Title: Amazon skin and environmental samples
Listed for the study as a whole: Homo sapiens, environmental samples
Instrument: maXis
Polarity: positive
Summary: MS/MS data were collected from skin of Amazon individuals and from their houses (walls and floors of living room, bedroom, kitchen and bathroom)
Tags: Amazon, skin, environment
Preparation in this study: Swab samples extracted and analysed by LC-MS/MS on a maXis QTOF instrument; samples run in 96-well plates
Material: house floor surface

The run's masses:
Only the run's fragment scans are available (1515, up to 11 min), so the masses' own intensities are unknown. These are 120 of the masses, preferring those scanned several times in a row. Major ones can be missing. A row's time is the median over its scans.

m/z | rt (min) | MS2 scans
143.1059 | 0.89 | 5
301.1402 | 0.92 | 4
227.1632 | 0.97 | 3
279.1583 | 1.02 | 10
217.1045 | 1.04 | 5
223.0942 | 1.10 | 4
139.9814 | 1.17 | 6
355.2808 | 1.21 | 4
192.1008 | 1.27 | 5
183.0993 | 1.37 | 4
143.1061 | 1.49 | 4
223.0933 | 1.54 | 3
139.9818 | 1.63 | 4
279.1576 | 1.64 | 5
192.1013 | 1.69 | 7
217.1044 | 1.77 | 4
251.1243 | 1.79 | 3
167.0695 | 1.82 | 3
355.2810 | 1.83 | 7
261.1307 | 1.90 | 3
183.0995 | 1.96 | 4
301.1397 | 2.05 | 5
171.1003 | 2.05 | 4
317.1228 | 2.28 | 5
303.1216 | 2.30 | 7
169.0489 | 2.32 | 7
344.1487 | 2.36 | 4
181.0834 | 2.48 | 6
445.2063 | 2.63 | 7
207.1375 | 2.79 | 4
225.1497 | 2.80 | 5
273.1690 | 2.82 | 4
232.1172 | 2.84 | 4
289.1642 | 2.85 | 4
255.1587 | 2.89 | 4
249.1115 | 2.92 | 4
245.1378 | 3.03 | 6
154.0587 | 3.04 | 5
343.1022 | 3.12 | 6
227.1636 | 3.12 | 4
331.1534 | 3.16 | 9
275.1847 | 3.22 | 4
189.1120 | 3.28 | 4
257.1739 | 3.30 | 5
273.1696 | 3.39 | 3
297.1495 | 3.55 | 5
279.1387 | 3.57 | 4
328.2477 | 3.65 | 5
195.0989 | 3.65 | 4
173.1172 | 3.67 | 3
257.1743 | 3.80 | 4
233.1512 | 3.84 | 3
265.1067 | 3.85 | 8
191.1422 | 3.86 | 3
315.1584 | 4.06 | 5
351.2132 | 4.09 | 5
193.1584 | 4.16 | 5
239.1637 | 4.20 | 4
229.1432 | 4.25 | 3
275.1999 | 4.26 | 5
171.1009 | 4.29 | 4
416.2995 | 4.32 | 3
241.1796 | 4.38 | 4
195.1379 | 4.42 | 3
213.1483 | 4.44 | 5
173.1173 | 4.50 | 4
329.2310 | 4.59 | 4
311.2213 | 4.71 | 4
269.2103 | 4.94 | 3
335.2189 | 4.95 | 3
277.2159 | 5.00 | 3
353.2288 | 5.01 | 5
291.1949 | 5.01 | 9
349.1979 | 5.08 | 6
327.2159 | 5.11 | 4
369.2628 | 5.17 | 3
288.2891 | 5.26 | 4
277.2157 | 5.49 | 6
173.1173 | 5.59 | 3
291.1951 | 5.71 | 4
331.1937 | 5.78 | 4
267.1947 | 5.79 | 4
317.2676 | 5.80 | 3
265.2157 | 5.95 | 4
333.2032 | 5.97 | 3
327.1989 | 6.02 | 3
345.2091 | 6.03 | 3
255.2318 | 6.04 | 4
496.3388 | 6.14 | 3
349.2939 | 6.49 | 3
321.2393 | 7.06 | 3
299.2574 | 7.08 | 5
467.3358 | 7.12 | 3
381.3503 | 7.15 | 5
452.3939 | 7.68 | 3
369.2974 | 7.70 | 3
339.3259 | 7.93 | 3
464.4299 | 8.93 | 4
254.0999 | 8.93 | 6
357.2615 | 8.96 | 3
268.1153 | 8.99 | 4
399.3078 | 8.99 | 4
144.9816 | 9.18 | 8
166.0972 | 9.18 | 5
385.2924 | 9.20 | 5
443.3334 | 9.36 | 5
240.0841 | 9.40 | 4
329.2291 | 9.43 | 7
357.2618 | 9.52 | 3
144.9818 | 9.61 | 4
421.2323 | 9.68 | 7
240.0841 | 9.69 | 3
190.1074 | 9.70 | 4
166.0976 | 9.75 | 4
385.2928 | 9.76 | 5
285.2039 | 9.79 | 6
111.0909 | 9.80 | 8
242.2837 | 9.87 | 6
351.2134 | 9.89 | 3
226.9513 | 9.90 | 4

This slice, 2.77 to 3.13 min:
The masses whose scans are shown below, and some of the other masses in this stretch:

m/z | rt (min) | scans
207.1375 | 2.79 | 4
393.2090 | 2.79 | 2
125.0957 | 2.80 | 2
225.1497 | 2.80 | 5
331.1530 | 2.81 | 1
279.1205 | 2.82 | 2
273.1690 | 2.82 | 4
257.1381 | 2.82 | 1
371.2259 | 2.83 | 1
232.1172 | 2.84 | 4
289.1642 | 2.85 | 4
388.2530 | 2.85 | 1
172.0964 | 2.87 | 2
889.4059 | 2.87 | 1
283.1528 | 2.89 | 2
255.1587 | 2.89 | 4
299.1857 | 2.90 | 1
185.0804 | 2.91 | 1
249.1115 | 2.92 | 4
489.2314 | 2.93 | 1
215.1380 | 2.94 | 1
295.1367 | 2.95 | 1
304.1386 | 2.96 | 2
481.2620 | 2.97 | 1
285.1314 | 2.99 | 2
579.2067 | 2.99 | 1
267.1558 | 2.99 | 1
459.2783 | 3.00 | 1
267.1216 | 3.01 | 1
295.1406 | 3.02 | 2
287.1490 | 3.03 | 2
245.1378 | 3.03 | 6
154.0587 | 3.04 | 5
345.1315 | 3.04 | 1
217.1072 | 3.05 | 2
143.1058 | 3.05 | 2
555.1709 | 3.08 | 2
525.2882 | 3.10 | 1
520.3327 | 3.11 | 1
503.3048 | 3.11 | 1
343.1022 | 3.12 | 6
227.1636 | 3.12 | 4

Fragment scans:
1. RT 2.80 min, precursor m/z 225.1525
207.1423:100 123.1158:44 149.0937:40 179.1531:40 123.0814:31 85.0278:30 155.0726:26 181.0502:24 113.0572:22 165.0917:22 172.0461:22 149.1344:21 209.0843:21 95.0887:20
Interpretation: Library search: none. Formula: undetermined. Precursor loses H2O to 207.1423.

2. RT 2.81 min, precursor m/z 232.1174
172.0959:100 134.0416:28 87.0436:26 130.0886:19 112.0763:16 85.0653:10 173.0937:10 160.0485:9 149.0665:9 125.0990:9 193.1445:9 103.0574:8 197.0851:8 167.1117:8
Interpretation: Ion formula probably C10H18NO5+. (p = 0.87).
Assigned peaks:
  85.0653 C5H9O+
  87.0436 C4H7O2+
  112.0763 C6H10NO+
  172.0959 C8H14NO3+ loss of C2H4O2

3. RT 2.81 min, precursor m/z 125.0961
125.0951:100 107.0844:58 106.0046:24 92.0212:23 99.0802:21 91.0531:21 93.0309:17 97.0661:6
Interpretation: Ion formula probably C8H13O+. A better scan would help confirm this.

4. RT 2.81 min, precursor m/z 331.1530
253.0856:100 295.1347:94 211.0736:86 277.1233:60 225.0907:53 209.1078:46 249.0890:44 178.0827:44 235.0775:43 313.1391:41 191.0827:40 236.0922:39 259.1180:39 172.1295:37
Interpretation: Ion formula probably C19H23O5+.

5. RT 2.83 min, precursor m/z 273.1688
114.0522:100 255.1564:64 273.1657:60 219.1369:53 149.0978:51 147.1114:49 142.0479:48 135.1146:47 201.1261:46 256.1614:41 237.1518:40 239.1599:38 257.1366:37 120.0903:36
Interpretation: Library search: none. Formula: undetermined. Precursor loses 3 H2O to 219.1369.

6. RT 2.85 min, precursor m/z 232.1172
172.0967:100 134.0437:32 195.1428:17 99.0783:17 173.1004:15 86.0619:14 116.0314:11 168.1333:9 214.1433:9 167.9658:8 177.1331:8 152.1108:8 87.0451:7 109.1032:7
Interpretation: Ion formula probably C10H18NO5+. A better scan would help confirm this.

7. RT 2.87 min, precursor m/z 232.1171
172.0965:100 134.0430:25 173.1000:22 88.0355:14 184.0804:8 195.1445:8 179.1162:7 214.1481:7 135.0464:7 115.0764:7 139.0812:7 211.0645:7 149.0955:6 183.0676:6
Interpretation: Ion C10H18NO5+, likely [M+H]+ of C10H17NO5; structure open. A better scan would help confirm this. (p = 0.76).
Assigned peaks:
  115.0764 C6H11O2+
  172.0965 C8H14NO3+ loss of C2H4O2

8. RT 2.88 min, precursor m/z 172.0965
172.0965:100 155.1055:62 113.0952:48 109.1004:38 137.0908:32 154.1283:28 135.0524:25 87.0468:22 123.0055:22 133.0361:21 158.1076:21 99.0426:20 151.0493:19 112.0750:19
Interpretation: Ion formula probably C8H14NO3+. Much of the strong signal is not assigned to this ion.

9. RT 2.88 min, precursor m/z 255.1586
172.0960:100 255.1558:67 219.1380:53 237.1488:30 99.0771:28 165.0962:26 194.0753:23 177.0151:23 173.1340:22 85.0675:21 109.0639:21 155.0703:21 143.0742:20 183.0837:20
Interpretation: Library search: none. Formula: undetermined. Precursor loses H2O to 237.1488, 2 H2O to 219.1380.

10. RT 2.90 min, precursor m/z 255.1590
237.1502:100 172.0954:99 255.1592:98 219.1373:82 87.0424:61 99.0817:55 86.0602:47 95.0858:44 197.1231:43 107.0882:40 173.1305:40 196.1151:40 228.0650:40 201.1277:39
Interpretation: Ion formula probably C14H23O4+.

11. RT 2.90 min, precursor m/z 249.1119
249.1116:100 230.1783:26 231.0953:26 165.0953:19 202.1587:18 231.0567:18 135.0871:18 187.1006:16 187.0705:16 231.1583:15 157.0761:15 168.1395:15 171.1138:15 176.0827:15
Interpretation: Ion formula probably C14H17O4+. A better scan would help confirm this. Much of the strong signal is not assigned to this ion.

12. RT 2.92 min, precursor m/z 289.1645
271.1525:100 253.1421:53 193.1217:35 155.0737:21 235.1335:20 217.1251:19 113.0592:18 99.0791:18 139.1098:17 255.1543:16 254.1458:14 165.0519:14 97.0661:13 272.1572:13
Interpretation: Ion formula probably C14H25O6+. (p = 0.57).
Assigned peaks:
  113.0592 C6H9O2+
  193.1217 C12H17O2+
  235.1335 C14H19O3+ loss of 3 H2O
  253.1421 C14H21O4+ loss of 2 H2O
  271.1525 C14H23O5+ loss of H2O

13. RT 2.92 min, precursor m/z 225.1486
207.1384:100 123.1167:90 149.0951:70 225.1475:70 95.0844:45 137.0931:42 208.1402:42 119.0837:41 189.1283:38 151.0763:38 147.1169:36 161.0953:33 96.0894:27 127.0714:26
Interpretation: The ion is C13H21O3+.

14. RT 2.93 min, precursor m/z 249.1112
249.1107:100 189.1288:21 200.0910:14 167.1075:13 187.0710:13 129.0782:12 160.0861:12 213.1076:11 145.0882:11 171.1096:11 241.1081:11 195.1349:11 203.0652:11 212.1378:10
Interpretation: Ion formula probably C14H17O4+. A better scan would help confirm this.

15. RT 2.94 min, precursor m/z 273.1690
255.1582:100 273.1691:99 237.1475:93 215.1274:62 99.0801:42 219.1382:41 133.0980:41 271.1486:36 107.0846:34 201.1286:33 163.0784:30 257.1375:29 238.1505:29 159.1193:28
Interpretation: Ion formula probably C14H25O5+.

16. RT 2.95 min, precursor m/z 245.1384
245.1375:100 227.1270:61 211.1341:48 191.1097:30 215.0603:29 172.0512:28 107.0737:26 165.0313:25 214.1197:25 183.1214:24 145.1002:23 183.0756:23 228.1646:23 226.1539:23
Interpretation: Ion formula probably C12H21O5+. Much of the strong signal is not assigned to this ion.

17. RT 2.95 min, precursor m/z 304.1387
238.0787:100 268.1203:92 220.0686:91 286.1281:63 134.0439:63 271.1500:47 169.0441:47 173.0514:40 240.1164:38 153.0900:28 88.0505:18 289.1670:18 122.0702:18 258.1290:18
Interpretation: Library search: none. Formula: undetermined. Precursor loses H2O to 286.1281.

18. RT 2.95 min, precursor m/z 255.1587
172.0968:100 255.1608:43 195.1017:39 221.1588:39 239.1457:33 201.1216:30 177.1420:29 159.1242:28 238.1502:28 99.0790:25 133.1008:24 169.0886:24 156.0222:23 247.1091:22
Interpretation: Ion formula probably C14H23O4+. A better scan would help confirm this. Much of the strong signal is not assigned to this ion.

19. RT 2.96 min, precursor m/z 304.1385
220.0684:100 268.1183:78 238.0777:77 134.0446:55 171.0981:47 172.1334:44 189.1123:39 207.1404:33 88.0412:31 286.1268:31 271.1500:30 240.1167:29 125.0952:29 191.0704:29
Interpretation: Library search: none. Formula: undetermined. Precursor loses H2O to 286.1268, 2 H2O to 268.1183.

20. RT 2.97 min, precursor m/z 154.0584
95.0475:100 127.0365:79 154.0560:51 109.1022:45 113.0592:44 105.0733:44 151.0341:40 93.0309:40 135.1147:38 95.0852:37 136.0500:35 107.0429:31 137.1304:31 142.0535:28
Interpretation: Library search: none. Formula: undetermined.

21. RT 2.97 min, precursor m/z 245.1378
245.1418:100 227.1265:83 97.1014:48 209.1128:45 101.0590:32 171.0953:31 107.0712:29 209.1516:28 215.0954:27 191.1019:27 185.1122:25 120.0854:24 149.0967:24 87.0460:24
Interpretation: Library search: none. Formula: undetermined. Precursor loses H2O to 227.1265. By mass alone: 107.0712 C4H11O3+, 97.1014 C7H13+.

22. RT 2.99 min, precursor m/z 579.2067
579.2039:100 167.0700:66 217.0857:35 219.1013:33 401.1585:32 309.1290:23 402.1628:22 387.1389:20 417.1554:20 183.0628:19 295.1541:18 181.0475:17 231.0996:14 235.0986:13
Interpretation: Ion formula probably C28H35O13+. (p = 0.59).
Assigned peaks:
  167.0700 C9H11O3+
  217.0857 C13H13O3+
  219.1013 C13H15O3+
  295.1541 C16H23O5+
  309.1290 C23H17O+
  401.1585 C22H25O7+
  417.1554 C22H25O8+
  579.2039 C28H35O13+ (precursor)

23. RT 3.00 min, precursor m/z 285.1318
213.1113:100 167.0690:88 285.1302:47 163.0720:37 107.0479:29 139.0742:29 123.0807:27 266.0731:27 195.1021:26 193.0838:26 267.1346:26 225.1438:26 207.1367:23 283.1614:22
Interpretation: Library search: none. Formula: undetermined. Precursor loses C6H10O4 to 139.0742.

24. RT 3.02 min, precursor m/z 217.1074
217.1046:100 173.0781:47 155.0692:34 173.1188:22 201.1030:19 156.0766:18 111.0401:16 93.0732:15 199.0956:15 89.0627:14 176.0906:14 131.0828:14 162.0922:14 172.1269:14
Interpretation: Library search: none. Formula: undetermined. Precursor loses H2O to 199.0956.

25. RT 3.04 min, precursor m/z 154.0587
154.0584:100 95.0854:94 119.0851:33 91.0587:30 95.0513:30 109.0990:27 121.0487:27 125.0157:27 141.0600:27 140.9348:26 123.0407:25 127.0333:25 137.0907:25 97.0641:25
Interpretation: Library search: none. Formula: undetermined.

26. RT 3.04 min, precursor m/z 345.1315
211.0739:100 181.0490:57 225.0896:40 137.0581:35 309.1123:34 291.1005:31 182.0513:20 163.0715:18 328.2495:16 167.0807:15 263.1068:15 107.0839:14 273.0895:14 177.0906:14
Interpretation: Ion formula probably C19H21O6+. A better scan would help confirm this.

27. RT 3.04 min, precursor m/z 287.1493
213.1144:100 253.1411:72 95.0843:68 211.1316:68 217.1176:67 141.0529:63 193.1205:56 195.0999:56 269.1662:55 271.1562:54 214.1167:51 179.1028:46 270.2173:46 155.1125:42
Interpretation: Ion formula probably C14H23O6+. A better scan would help confirm this. Much of the strong signal is not assigned to this ion.

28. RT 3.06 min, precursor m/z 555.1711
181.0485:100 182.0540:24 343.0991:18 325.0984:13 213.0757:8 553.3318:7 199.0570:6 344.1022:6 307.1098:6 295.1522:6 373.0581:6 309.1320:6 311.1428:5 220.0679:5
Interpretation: Ion formula probably C25H31O14+. A better scan would help confirm this. (p = 0.77).
Assigned peaks:
  181.0485 C9H9O4+
  213.0757 C10H13O5+
  295.1522 C16H23O5+
  309.1320 C16H21O6+
  311.1428 C23H19O+

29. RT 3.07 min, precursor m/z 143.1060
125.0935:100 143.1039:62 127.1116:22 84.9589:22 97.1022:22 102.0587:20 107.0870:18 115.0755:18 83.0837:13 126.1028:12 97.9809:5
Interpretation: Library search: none. Formula: undetermined. Precursor loses C2H4 to 115.0755, C2H4O2 to 83.0837. By mass alone: 97.1022 C7H13+.

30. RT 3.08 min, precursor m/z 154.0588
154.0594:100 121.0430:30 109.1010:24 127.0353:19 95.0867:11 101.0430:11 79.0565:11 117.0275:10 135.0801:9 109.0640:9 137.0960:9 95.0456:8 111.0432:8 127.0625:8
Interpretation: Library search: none. Formula: undetermined.

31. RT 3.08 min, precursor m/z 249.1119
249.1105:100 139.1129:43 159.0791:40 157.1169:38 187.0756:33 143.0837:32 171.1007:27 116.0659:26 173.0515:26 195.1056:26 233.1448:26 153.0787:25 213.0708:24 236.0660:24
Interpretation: Ion formula probably C14H17O4+. Much of the strong signal is not assigned to this ion.

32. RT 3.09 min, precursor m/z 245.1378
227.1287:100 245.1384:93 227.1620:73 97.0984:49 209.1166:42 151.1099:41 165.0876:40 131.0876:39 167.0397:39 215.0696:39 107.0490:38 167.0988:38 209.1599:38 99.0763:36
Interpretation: Ion formula probably C12H21O5+. A better scan would help confirm this. Much of the strong signal is not assigned to this ion.

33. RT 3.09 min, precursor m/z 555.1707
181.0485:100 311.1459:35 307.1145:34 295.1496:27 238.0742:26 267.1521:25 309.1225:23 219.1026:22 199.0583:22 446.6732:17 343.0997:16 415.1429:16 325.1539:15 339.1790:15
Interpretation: Ion formula probably C25H31O14+.

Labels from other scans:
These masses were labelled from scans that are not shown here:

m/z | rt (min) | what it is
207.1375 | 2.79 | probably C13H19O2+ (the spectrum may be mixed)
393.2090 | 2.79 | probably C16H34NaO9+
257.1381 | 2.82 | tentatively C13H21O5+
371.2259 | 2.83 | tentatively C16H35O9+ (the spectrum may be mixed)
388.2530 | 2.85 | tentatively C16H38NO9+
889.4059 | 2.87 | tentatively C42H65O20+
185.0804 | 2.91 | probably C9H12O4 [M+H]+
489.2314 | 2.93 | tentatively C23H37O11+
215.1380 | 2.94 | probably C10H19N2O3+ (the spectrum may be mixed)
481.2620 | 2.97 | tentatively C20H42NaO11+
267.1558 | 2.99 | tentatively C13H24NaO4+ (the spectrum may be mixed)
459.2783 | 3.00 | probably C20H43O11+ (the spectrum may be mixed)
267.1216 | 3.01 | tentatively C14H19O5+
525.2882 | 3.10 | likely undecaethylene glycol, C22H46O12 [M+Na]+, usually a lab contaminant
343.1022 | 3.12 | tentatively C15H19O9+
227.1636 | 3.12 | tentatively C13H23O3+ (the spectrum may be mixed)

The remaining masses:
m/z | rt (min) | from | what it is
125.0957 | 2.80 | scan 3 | tentatively C8H13O+
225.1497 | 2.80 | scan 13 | probably C13H21O3+
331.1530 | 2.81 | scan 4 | tentatively C19H23O5+
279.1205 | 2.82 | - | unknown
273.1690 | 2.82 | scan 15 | tentatively C14H25O5+
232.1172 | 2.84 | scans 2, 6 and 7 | probably C10H17NO5 [M+H]+
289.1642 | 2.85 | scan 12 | tentatively C14H25O6+
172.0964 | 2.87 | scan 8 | tentatively C8H14NO3+ (the spectrum may be mixed)
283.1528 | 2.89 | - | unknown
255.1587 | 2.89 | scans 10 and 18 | tentatively C14H23O4+
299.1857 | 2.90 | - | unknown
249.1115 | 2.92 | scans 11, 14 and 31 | tentatively C14H17O4+ (the spectrum may be mixed)
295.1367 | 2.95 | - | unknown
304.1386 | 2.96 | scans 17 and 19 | unknown
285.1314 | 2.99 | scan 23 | unknown
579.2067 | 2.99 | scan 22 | tentatively C28H35O13+
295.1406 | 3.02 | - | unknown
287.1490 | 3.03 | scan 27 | tentatively C14H23O6+ (the spectrum may be mixed)
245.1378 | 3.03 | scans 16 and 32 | tentatively C12H21O5+ (the spectrum may be mixed)
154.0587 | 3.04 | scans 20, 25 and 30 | unknown
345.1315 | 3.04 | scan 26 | tentatively C19H21O6+
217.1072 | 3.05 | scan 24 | unknown
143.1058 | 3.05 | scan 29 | unknown
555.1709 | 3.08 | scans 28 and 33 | tentatively C25H31O14+
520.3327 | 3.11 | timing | probably [M+NH4]+ of the molecule that gives 525.2882 (likely undecaethylene glycol), usually a lab contaminant
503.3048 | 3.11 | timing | probably [M+H]+ of the molecule that gives 525.2882 (likely undecaethylene glycol), usually a lab contaminant

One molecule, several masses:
- At 3.10 min, 3 masses probably come from one molecule, likely undecaethylene glycol (C22H46O12), usually a lab contaminant: 525.2882 [M+Na]+, 503.3048 [M+H]+ and 520.3327 [M+NH4]+.